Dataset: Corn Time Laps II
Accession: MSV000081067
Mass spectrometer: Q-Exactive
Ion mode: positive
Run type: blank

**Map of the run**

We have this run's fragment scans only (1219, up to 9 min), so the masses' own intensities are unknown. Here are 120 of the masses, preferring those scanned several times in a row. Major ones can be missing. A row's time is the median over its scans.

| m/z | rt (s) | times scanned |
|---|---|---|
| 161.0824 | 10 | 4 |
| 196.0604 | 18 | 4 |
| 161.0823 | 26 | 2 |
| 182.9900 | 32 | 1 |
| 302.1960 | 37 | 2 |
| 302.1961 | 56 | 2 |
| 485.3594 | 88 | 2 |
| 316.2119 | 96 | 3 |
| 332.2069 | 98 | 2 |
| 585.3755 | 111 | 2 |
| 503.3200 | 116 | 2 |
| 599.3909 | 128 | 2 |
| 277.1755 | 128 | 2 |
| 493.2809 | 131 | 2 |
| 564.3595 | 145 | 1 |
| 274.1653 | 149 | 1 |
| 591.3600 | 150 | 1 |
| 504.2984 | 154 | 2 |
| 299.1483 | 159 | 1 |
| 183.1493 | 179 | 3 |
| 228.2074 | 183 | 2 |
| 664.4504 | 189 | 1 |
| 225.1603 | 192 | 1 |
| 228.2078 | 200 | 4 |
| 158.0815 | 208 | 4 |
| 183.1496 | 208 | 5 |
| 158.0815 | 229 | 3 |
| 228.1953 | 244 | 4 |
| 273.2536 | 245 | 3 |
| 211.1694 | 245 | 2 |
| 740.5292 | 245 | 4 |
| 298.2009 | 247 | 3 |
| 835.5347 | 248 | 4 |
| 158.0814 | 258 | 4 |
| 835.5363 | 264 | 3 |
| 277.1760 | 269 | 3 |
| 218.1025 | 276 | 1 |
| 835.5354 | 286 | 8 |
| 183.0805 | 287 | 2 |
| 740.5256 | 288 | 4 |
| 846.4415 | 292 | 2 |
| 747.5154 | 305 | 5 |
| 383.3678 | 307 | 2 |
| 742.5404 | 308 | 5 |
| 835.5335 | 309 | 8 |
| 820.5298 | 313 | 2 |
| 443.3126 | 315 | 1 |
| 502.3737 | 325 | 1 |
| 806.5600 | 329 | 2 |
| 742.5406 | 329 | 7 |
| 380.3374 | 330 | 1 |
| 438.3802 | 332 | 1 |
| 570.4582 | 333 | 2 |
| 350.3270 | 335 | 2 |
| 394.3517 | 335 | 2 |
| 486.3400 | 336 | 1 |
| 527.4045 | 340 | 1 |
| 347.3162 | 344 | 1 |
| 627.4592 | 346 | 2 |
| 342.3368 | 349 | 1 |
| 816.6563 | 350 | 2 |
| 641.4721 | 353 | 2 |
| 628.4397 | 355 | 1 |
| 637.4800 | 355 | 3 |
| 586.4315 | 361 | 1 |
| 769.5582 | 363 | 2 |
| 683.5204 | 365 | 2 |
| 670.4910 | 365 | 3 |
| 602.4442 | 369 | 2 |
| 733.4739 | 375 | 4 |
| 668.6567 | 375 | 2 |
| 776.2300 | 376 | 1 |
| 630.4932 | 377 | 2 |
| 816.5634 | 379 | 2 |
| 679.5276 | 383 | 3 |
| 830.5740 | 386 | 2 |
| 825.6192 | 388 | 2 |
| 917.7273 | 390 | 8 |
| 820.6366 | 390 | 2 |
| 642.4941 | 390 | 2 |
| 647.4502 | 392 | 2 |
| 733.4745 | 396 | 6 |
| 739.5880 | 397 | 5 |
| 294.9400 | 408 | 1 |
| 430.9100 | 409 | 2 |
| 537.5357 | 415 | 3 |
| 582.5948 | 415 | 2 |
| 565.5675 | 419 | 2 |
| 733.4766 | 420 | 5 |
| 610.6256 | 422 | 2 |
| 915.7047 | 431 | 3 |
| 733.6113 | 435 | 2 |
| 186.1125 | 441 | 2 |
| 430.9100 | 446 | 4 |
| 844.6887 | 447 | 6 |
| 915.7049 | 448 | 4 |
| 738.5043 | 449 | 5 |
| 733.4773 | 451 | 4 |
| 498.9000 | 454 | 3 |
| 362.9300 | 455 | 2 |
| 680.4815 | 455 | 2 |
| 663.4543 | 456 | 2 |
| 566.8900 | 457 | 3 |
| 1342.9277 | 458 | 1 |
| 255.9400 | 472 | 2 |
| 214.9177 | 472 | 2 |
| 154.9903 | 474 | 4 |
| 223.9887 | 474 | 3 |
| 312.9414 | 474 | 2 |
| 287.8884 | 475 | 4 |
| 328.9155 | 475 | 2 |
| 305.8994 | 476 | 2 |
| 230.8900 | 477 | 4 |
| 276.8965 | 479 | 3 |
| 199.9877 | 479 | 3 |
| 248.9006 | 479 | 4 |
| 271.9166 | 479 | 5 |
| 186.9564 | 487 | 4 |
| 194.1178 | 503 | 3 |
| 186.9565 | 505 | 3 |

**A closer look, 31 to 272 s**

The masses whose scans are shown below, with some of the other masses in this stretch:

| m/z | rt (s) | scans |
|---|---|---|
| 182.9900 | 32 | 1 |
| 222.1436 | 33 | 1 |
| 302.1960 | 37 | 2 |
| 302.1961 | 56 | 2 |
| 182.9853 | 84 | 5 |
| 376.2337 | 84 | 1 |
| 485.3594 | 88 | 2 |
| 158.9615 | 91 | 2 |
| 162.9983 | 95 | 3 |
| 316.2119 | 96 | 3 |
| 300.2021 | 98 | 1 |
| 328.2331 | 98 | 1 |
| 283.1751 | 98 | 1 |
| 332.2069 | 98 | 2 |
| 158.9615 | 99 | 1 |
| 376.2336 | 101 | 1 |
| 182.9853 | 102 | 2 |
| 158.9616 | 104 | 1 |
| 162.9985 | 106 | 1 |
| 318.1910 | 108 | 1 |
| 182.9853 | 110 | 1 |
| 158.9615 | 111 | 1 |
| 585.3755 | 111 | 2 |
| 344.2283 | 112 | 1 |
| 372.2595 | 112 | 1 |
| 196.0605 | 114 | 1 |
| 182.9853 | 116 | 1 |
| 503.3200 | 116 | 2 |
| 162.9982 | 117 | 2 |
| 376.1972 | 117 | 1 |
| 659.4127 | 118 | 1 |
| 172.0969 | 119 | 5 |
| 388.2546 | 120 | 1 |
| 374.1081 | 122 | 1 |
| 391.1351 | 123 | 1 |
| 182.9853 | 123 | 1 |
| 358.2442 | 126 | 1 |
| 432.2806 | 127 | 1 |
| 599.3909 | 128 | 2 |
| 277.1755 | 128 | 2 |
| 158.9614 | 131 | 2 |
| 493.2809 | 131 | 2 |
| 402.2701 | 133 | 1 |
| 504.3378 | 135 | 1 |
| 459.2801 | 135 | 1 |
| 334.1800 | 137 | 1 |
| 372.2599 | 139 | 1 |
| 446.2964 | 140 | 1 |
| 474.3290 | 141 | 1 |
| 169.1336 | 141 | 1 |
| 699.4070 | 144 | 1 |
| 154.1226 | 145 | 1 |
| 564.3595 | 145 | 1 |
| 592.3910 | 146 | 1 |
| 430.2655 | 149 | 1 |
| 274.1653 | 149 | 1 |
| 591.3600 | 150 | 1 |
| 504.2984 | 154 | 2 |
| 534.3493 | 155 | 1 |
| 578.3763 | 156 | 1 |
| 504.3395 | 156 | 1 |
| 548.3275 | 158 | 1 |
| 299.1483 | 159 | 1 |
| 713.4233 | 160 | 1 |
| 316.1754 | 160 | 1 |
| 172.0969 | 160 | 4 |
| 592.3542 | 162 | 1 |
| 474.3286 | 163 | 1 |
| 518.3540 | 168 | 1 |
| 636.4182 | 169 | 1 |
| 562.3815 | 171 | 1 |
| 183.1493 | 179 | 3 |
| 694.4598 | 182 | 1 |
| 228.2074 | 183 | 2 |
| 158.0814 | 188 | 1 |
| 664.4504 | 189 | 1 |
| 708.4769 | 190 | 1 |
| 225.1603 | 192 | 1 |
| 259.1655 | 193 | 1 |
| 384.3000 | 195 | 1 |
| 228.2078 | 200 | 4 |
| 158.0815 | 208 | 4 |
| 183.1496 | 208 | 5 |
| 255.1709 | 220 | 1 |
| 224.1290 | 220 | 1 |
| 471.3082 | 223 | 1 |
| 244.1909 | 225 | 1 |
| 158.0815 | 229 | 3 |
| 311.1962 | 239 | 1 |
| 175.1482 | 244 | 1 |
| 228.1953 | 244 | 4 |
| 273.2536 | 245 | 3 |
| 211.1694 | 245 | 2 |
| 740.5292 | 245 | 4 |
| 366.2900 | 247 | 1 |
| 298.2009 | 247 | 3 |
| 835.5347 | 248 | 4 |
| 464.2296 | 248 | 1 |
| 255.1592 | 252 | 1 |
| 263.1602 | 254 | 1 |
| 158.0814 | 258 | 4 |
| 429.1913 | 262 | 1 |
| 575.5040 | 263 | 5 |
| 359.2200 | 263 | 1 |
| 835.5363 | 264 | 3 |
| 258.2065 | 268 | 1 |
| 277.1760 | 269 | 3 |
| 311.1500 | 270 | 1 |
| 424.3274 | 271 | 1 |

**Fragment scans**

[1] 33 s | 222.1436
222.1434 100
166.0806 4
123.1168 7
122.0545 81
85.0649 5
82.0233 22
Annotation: Ion formula probably C11H23ClNO+. What was isolated is the M+2 isotope of that ion.

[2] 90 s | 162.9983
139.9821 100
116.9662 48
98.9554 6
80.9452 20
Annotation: Reads as inorganic or metal-containing ion. Confidence 0.80.

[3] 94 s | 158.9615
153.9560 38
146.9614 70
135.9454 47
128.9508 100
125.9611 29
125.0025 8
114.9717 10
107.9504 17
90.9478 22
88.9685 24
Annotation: Reads as salt cluster ion. Confidence 0.80.

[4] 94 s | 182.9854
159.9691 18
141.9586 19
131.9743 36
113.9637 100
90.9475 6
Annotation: Reads as inorganic or metal-containing ion. Confidence 0.80.

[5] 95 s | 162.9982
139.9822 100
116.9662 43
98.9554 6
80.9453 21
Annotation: Reads as inorganic or metal-containing ion. Confidence 0.80.

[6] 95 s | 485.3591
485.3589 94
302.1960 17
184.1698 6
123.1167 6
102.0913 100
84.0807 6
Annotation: Likely CC1(C)CC(OC(=O)CCC(=O)OC2CC(C)(C)N(CCO)C(C)(C)C2)CC(C)(C)N1CCO (C26H48N2O6, [M+H]+). Confidence 0.72. Class: Piperidines.
Chance of each structure for C26H48N2O6 [M+H]+:
  CC1(C)CC(OC(=O)CCC(=O)OC2CC(C)(C)N(CCO)C(C)(C)C2)CC(C)(C)N1CCO: 0.72
  CCON1C(C)(C)CC(OC(=O)CCC(=O)OC2CC(C)(C)N(OCC)C(C)(C)C2)CC1(C)C: 0.04
  not listed: 0.24
Peak formulas, by exact mass:
  m/z 485.3589 precursor
  m/z 302.1960 C15H28NO5+ from *OC(=O)CCC(=O)OC1CC(C)(C)N(CCO)C(C)(C)C1
  m/z 184.1698 C11H22NO+ from *C1CC(C)(C)N(CCO)C(C)(C)C1
  m/z 123.1167 C9H15+
  m/z 102.0913 C5H12NO+
  m/z 84.0807 C5H10N+ tetrahydropyridinium (piperidine type)

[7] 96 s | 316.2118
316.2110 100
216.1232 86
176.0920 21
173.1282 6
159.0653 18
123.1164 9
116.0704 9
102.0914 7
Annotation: [M+H]+ of C16H29NO5; best candidate, uncertain: COC(=O)CCC(=O)OCCN1C(C)(C)CC(O)CC1(C)C. Confidence 0.64.
Chance of each structure for C16H29NO5 [M+H]+:
  COC(=O)CCC(=O)OCCN1C(C)(C)CC(O)CC1(C)C: 0.64
  C=C(CC(=O)OC)OOCCN1C(C)(C)CC(O)CC1(C)C: 0.06
  COC(=O)CCC(=O)OCCN1C(C)(C)CCC(O)C1(C)C: 0.03
  not listed: 0.27
Peak formulas, by exact mass:
  m/z 316.2110 precursor
  m/z 216.1232 C10H18NO4+ loss of C6H12O
  m/z 176.0920 C7H14NO4+ loss of C9H16O
  m/z 159.0653 C7H11O4+ loss of C9H19NO
  m/z 123.1164 C9H15+ loss of C7H15NO5
  m/z 116.0704 C5H10NO2+
  m/z 102.0914 C5H12NO+

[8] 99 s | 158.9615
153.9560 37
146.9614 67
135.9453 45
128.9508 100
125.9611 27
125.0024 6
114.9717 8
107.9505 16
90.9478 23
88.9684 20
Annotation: Reads as salt cluster ion. Confidence 0.80.

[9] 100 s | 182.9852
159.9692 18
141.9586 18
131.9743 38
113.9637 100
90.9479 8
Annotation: Reads as inorganic or metal-containing ion. Confidence 0.80.

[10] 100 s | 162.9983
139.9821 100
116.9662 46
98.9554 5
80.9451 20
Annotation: Reads as inorganic or metal-containing ion. Confidence 0.80.

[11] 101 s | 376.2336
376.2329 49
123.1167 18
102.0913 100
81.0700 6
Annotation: Ion formula probably C18H34NO7+. Confidence 0.58.
Peak formulas, by exact mass:
  m/z 376.2329 precursor
  m/z 123.1167 C9H15+
  m/z 102.0913 C5H12NO+
  m/z 81.0700 C6H9+

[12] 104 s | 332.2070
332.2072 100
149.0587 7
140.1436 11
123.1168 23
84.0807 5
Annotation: Likely formula C16H29NO6 ([M+H]+, ion C16H30NO6+). A better scan would help confirm this. Confidence 0.72.
Peak formulas, by exact mass:
  m/z 332.2072 precursor
  m/z 140.1436 C9H18N+ loss of C7H12O6
  m/z 123.1168 C9H15+
  m/z 84.0807 C5H10N+

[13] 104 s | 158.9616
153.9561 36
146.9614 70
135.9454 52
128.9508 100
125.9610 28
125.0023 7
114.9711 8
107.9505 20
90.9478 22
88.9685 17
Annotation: Reads as salt cluster ion. Confidence 0.80.

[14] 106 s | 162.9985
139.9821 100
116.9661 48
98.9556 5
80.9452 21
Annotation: Reads as inorganic or metal-containing ion. Confidence 0.80.

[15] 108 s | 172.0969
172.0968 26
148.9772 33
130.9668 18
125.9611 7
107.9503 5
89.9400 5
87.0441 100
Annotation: Composition C8H14NO3+; not identified further. A better scan would help confirm this. Confidence 0.97.
Peak formulas, by exact mass:
  m/z 172.0968 precursor
  m/z 87.0441 C4H7O2+ loss of C4H7NO

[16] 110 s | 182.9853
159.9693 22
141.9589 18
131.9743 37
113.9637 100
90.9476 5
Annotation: Reads as inorganic or metal-containing ion. Confidence 0.80.

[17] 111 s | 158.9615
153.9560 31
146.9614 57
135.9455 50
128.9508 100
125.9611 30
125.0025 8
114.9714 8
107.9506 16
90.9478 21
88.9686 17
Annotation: Reads as salt cluster ion. Confidence 0.80.

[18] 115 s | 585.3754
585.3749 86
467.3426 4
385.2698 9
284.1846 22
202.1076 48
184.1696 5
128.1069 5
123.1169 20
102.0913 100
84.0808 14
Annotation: Ion formula probably C30H53N2O9+. Confidence 0.69.
Chance of each structure for C30H52N2O9 [M+H]+:
  CC1(C)CC(OC(=O)CCC(=O)OC2CC(C)(C)N(CCOC(=O)CCC(=O)O)C(C)(C)C2)CC(C)(C)N1CCO (in silico): 0.10
  not listed: 0.90
Peak formulas, by exact mass:
  m/z 585.3749 precursor
  m/z 385.2698 C20H37N2O5+
  m/z 284.1846 C15H26NO4+
  m/z 202.1076 C9H16NO4+
  m/z 184.1696 C11H22NO+
  m/z 128.1069 C7H14NO+
  m/z 123.1169 C9H15+
  m/z 102.0913 C5H12NO+
  m/z 84.0808 C5H10N+

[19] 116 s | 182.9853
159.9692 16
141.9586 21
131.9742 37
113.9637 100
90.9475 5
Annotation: Reads as inorganic or metal-containing ion. Confidence 0.80.

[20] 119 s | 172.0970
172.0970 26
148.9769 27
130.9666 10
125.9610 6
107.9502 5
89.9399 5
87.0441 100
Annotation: Composition C8H14NO3+; not identified further. A better scan would help confirm this. Confidence 0.97.
Peak formulas, by exact mass:
  m/z 172.0970 precursor
  m/z 87.0441 C4H7O2+ loss of C4H7NO

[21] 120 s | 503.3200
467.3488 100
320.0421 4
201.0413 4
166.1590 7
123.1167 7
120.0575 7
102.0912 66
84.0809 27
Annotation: Low-mass fragments fit 166.1590 C11H20N+, 123.1167 C9H15+, 102.0912 C5H12NO+, 84.0809 C5H10N+. Possible markers: 84.0809 (lysine or pipecolate immonium). Formula: undetermined. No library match.

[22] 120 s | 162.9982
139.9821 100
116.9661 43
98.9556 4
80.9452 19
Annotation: Reads as inorganic or metal-containing ion. Confidence 0.80.

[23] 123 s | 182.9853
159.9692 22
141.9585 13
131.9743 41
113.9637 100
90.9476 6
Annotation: Reads as inorganic or metal-containing ion. Confidence 0.80.

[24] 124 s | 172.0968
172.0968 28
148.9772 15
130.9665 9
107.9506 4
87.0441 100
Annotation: Composition C8H14NO3+; not identified further. A better scan would help confirm this. Confidence 0.97.
Peak formulas, by exact mass:
  m/z 172.0968 precursor
  m/z 87.0441 C4H7O2+ loss of C4H7NO

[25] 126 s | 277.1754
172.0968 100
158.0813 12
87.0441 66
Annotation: Ion formula probably C12H25N2O5+. Confidence 0.90.
Peak formulas, by exact mass:
  m/z 172.0968 C8H14NO3+ loss of C4H11NO2
  m/z 158.0813 C7H12NO3+ loss of C5H13NO2
  m/z 87.0441 C4H7O2+ loss of C8H18N2O3

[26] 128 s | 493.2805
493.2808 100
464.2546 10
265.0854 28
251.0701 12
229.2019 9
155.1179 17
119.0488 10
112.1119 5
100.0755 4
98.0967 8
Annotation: [M+H]+ of C28H36N4O4; a weak lead is O=C1C2c3cc(ccc3OC2c2ccc(O)cc2)C2CC(O)=NCCCN1CCCCNCCCN2 or something close to it. Confidence 0.52. Class: 2-arylbenzofuran flavonoids.
Chance of each structure for C28H36N4O4 [M+H]+:
  O=C1C2c3cc(ccc3OC2c2ccc(O)cc2)C2CC(O)=NCCCN1CCCCNCCCN2: 0.35
  O=C1CC2NCCCNCCCCN(CCCN1)C(=O)C=Cc1ccc(O)c(c1)Oc1ccc2cc1: 0.12
  O=C1CC2NCCCNCCCCN(CCCN1)C(=O)C1c3c(cccc32)OC1c1ccc(O)cc1: 0.11
  O=C1CC2NCCCCNCCCN(CCCN1)C(=O)C1c3cc2ccc3OC1c1ccc(O)cc1: 0.06
  not listed: 0.36
Peak formulas, by exact mass:
  m/z 493.2808 precursor
  m/z 464.2546 C27H34N3O4+ loss of CH3N
  m/z 265.0854 C17H13O3+
  m/z 251.0701 C16H11O3+
  m/z 229.2019 C11H25N4O+
  m/z 155.1179 C8H15N2O+
  m/z 119.0488 C8H7O+
  m/z 112.1119 C7H14N+
  m/z 100.0755 C5H10NO+
  m/z 98.0967 C6H12N+

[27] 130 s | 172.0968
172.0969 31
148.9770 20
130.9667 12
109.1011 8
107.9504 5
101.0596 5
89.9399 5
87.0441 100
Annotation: Composition C8H14NO3+; not identified further. A better scan would help confirm this. Confidence 0.97.
Peak formulas, by exact mass:
  m/z 172.0969 precursor
  m/z 101.0596 C5H9O2+ loss of C3H5NO
  m/z 87.0441 C4H7O2+ loss of C4H7NO

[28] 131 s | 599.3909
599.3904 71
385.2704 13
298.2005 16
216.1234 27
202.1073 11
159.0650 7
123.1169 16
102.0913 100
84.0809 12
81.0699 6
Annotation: Tentative formulas, best first: C31H55N2O9+ 0.64. Assuming C31H55N2O9+: fragments: 385.2704 C20H37N2O5+, 298.2005 C16H28NO4+, 216.1234 C10H18NO4+, 202.1073 C9H16NO4+, 159.0650 C7H11O4+, 123.1169 C9H15+, 102.0913 C5H12NO+, 84.0809 C5H10N+, 81.0699 C6H9+. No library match.

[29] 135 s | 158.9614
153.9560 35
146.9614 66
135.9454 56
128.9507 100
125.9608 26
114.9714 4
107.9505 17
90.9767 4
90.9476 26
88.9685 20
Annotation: Reads as salt cluster ion. Confidence 0.80.

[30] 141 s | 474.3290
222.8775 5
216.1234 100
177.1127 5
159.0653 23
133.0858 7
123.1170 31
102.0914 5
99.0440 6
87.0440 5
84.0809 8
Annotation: Low-mass fragments fit 159.0653 C7H11O4+, 133.0858 C6H13O3+, 123.1170 C9H15+, 99.0440 C5H7O2+, 87.0440 C4H7O2+, 84.0809 C5H10N+. Formula: undetermined. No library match.

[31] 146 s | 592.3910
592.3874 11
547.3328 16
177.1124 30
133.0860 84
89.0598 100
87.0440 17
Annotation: Likely formula C26H54O13 ([M+NH4]+, ion C26H58NO13+). Confidence 0.77. Class: Organooxygen compounds.
Chance of each structure for C26H54O13 [M+NH4]+:
  CCOCCOCCOCCOCCOCCOCCOCCOCCOCCOCCOCCOCCO: 0.43
  OCCOCCOCCOCCOCCOCCCCOCCOCCOCCOCCOCCOCCO: 0.05
  not listed: 0.52
Peak formulas, by exact mass:
  m/z 592.3874 precursor
  m/z 547.3328 C24H51O13+ loss of C2H7N
  m/z 177.1124 C8H17O4+
  m/z 133.0860 C6H13O3+
  m/z 89.0598 C4H9O2+
  m/z 87.0440 C4H7O2+

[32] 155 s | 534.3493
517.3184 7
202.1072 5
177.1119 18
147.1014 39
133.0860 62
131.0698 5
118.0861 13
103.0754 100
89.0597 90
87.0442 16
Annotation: Likely COCCOCCOCCOCCOCCOCCOCCOCCOCCOCCOCCO (C23H48O12, [M+NH4]+). Confidence 0.77. Class: Organooxygen compounds.
Chance of each structure for C23H48O12 [M+NH4]+:
  COCCOCCOCCOCCOCCOCCOCCOCCOCCOCCOCCO: 0.77
  not listed: 0.23
Peak formulas, by exact mass:
  m/z 202.1072 C9H16NO4+
  m/z 177.1119 C8H17O4+
  m/z 147.1014 C7H15O3+ from *CCOCCOCCOC
  m/z 133.0860 C6H13O3+
  m/z 131.0698 C6H11O3+
  m/z 103.0754 C5H11O2+ from *CCOCCOC
  m/z 89.0597 C4H9O2+
  m/z 87.0442 C4H7O2+

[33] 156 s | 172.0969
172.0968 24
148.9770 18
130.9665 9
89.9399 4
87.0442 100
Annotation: Ion formula probably C8H14NO3+. Possibly formed in the source. Confidence 0.86.
Peak formulas, by exact mass:
  m/z 172.0968 precursor
  m/z 87.0442 C4H7O2+ loss of C4H7NO

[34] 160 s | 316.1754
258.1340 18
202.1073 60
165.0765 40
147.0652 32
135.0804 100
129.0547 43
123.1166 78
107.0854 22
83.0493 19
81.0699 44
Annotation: Ion formula probably C15H26NO6+. Confidence 0.90.
Peak formulas, by exact mass:
  m/z 258.1340 C12H20NO5+ loss of C3H6O
  m/z 202.1073 C9H16NO4+ loss of C6H10O2
  m/z 165.0765 C6H13O5+ loss of C9H13NO
  m/z 147.0652 C6H11O4+ loss of C9H15NO2
  m/z 135.0804 C9H11O+ loss of C6H15NO5
  m/z 129.0547 C6H9O3+ loss of C9H17NO3
  m/z 123.1166 C9H15+ loss of C6H11NO6
  m/z 107.0854 C8H11+
  m/z 83.0493 C5H7O+
  m/z 81.0699 C6H9+

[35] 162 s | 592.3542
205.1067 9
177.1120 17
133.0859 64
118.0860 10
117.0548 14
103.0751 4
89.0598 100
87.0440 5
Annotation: Likely formula C25H50O14 ([M+NH4]+, ion C25H54NO14+). Confidence 0.84. Class: Carboxylic acids and derivatives.
Chance of each structure for C25H50O14 [M+NH4]+:
  O=C(O)CCOCCOCCOCCOCCOCCOCCOCCOCCOCCOCCOCCO: 0.13
  O=COCCOCCOCCOCCOCCOCCOCCOCCOCCOCCOCCOCCO (in silico): 0.12
  COC(=O)COCCOCCOCCOCCOCCOCCOCCOCCOCCOCCOCCO: 0.09
  not listed: 0.66
Peak formulas, by exact mass:
  m/z 205.1067 C9H17O5+
  m/z 177.1120 C8H17O4+
  m/z 133.0859 C6H13O3+
  m/z 117.0548 C5H9O3+
  m/z 103.0751 C5H11O2+
  m/z 89.0598 C4H9O2+
  m/z 87.0440 C4H7O2+

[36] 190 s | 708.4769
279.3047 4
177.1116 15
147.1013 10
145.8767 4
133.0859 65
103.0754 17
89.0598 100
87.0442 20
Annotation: Likely formula C32H66O15 ([M+NH4]+, ion C32H70NO15+). Confidence 0.84. Class: Organooxygen compounds.
Peak formulas, by exact mass:
  m/z 279.3047 C20H39+
  m/z 177.1116 C8H17O4+
  m/z 147.1013 C7H15O3+
  m/z 133.0859 C6H13O3+
  m/z 103.0754 C5H11O2+
  m/z 89.0598 C4H9O2+
  m/z 87.0442 C4H7O2+

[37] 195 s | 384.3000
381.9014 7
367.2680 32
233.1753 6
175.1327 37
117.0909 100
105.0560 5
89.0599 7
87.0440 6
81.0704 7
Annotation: Low-mass fragments fit 117.0909 C6H13O2+, 89.0599 C4H9O2+, 87.0440 C4H7O2+, 81.0704 C6H9+. Formula: undetermined. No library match.

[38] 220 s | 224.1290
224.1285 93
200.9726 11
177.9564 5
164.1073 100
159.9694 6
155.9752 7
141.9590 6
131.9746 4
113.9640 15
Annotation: Ion formula probably C12H18NO3+. Confidence 0.84.
Peak formulas, by exact mass:
  m/z 224.1285 precursor
  m/z 164.1073 C10H14NO+ loss of C2H4O2

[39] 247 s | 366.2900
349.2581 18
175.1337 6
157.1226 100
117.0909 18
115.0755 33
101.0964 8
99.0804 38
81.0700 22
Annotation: Low-mass fragments fit 157.1226 C9H17O2+, 117.0909 C6H13O2+, 115.0755 C6H11O2+, 101.0964 C6H13O+, 99.0804 C6H11O+, 81.0700 C6H9+. Formula: undetermined. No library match.

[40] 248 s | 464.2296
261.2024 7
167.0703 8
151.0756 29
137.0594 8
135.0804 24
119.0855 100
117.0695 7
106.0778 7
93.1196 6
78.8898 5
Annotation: Ion formula probably C24H34NO8+. Confidence 0.86.
Peak formulas, by exact mass:
  m/z 167.0703 C9H11O3+
  m/z 151.0756 C9H11O2+
  m/z 137.0594 C8H9O2+
  m/z 135.0804 C9H11O+
  m/z 119.0855 C9H11+
  m/z 117.0695 C9H9+

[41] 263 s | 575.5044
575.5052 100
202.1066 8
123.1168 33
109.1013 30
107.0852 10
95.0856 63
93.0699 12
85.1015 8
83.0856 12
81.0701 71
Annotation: Ion formula probably C37H67O4+. The call may need more than this one scan. Confidence 0.77.
Peak formulas, by exact mass:
  m/z 575.5052 precursor
  m/z 123.1168 C9H15+
  m/z 109.1013 C8H13+
  m/z 107.0852 C8H11+
  m/z 95.0856 C7H11+
  m/z 93.0699 C7H9+
  m/z 85.1015 C6H13+
  m/z 83.0856 C6H11+
  m/z 81.0701 C6H9+

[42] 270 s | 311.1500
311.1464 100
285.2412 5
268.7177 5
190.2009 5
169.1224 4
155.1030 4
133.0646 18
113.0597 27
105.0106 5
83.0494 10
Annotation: Low-mass fragments fit 169.1224 C10H17O2+, 113.0597 C6H9O2+, 83.0494 C5H7O+. Tentative formulas, best first: C17H19N4O2+ 0.27. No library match.

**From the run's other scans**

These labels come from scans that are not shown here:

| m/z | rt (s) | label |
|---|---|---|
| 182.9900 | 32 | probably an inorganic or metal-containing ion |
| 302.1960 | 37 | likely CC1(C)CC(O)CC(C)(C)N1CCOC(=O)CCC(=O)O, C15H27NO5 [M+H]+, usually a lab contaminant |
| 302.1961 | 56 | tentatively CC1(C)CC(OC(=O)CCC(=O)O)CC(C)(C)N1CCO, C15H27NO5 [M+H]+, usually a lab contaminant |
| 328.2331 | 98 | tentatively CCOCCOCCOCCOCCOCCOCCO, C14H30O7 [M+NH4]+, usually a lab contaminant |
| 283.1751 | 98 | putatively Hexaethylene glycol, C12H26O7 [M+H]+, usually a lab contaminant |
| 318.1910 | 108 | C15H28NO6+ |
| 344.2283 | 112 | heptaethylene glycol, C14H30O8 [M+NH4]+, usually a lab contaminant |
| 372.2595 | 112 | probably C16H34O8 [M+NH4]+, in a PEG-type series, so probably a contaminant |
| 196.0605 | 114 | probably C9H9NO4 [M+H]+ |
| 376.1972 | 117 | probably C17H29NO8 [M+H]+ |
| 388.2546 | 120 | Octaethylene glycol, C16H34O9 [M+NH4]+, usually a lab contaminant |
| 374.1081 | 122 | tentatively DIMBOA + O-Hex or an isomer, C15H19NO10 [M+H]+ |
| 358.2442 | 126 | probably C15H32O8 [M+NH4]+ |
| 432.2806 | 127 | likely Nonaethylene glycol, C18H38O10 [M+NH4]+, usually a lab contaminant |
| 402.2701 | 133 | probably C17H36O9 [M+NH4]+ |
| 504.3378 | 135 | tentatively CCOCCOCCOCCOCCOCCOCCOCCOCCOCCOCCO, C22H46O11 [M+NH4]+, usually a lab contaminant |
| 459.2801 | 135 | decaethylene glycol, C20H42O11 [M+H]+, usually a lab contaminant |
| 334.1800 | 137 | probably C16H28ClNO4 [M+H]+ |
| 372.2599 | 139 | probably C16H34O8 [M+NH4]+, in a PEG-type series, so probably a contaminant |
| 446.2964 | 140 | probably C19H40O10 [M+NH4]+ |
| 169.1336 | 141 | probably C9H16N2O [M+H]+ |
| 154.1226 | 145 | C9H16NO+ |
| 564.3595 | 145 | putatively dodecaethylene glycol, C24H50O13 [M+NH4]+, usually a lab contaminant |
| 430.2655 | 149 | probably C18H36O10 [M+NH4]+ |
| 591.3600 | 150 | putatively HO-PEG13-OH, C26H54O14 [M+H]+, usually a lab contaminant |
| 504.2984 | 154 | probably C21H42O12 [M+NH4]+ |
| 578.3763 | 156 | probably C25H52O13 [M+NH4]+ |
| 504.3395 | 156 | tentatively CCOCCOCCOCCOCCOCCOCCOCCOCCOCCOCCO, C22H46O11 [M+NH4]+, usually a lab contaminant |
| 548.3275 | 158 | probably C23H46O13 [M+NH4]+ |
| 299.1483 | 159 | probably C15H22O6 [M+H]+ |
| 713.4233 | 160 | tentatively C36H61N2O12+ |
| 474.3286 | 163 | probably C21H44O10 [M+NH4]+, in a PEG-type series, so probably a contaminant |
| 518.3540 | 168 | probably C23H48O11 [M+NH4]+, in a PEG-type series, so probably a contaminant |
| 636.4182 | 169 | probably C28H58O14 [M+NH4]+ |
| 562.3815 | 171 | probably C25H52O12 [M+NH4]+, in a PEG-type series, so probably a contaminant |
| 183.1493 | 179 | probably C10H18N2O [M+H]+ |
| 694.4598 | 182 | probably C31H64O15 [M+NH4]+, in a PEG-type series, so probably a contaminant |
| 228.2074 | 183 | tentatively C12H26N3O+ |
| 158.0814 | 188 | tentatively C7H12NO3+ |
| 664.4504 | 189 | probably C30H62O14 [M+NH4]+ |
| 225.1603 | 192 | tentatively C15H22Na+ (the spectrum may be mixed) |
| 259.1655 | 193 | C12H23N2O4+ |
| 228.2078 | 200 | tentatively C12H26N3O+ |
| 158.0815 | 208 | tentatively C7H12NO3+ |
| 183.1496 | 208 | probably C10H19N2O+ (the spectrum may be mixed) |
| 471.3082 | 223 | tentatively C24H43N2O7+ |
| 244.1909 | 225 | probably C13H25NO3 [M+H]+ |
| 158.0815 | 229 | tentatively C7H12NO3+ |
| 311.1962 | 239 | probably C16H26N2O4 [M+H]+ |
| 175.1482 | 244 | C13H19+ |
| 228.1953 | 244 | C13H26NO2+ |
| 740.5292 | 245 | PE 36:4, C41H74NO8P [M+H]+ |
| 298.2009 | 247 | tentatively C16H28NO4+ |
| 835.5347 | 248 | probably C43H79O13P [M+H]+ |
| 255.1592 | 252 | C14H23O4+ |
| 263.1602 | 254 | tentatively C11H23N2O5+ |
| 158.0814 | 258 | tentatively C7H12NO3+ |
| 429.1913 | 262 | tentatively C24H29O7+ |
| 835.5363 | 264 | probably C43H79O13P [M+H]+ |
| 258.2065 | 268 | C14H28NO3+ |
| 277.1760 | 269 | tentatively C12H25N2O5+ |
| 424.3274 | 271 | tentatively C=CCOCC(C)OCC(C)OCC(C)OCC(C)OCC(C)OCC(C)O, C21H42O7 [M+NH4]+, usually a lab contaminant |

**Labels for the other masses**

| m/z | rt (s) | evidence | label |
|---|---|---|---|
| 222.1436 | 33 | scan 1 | perhaps an isotope peak of C11H23ClNO+ |
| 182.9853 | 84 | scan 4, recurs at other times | probably an inorganic or metal-containing ion (perhaps background, or a peak's tail) |
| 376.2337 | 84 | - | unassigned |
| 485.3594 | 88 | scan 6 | likely CC1(C)CC(OC(=O)CCC(=O)OC2CC(C)(C)N(CCO)C(C)(C)C2)CC(C)(C)N1CCO, C26H48N2O6 [M+H]+, usually a lab contaminant |
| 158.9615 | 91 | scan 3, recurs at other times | probably a salt cluster ion (perhaps background, or a peak's tail) |
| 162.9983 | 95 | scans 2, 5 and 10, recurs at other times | probably an inorganic or metal-containing ion (perhaps background, or a peak's tail) |
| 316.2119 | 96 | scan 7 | tentatively COC(=O)CCC(=O)OCCN1C(C)(C)CC(O)CC1(C)C, C16H29NO5 [M+H]+, usually a lab contaminant |
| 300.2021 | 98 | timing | probably [M+NH4]+ of the molecule that gives 283.1751 (putatively Hexaethylene glycol), usually a lab contaminant |
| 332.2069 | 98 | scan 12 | probably C16H29NO6 [M+H]+ |
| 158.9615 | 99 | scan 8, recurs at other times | probably a salt cluster ion (perhaps background, or a peak's tail) |
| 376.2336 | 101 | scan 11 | tentatively C18H34NO7+ |
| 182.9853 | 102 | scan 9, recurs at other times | probably an inorganic or metal-containing ion (perhaps background, or a peak's tail) |
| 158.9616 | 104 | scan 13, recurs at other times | probably a salt cluster ion (perhaps background, or a peak's tail) |
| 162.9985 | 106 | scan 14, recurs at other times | probably an inorganic or metal-containing ion (perhaps background, or a peak's tail) |
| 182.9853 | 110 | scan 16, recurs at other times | probably an inorganic or metal-containing ion (perhaps background, or a peak's tail) |
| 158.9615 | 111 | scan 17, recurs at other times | probably a salt cluster ion (perhaps background, or a peak's tail) |
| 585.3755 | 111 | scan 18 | tentatively C30H53N2O9+ |
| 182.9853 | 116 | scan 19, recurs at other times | probably an inorganic or metal-containing ion (perhaps background, or a peak's tail) |
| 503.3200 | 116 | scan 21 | unassigned |
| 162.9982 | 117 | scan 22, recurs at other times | probably an inorganic or metal-containing ion (perhaps background, or a peak's tail) |
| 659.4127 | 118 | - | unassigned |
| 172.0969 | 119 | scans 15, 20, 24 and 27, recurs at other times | probably C8H14NO3+ (perhaps background, or a peak's tail) |
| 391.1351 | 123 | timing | probably [M+NH4]+ of the molecule that gives 374.1081 (tentatively DIMBOA + O-Hex or an isomer) |
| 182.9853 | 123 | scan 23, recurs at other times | probably an inorganic or metal-containing ion (perhaps background, or a peak's tail) |
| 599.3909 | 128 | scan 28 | unassigned |
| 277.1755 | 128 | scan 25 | tentatively C12H25N2O5+ |
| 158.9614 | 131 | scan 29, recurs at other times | probably a salt cluster ion (perhaps background, or a peak's tail) |
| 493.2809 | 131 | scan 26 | tentatively O=C1C2c3cc(ccc3OC2c2ccc(O)cc2)C2CC(O)=NCCCN1CCCCNCCCN2 or an isomer, C28H36N4O4 [M+H]+ |
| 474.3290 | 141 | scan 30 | unassigned |
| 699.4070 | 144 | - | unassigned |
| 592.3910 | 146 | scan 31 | probably C26H54O13 [M+NH4]+, in a PEG-type series, so probably a contaminant |
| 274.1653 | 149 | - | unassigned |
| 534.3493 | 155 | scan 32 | likely COCCOCCOCCOCCOCCOCCOCCOCCOCCOCCOCCO, C23H48O12 [M+NH4]+, usually a lab contaminant |
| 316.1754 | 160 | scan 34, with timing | probably [M+NH4]+ of the molecule that gives 299.1483 (C15H22O6) |
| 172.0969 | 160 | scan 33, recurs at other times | tentatively C8H14NO3+ (perhaps background, or a peak's tail) |
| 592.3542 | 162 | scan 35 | probably C25H50O14 [M+NH4]+ |
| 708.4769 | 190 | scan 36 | probably C32H66O15 [M+NH4]+ |
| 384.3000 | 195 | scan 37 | unassigned |
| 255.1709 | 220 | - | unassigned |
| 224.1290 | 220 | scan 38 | tentatively C12H18NO3+ |
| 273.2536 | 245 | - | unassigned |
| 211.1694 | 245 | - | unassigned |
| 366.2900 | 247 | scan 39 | unassigned |
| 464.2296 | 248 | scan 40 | tentatively C24H34NO8+ |
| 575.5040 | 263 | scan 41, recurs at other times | tentatively C37H67O4+ (perhaps background, or a peak's tail) |
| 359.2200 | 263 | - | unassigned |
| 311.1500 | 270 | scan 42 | unassigned |

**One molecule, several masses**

- At 98 s, 2 masses probably come from one molecule, putatively Hexaethylene glycol (C12H26O7), usually a lab contaminant: 283.1751 [M+H]+ and 300.2021 [M+NH4]+.
- At 122 s, 2 masses probably come from one molecule, tentatively DIMBOA + O-Hex or an isomer (C15H19NO10): 374.1081 [M+H]+ and 391.1351 [M+NH4]+.
- At 159 s, 2 masses probably come from one molecule, C15H22O6: 299.1483 [M+H]+ and 316.1754 [M+NH4]+.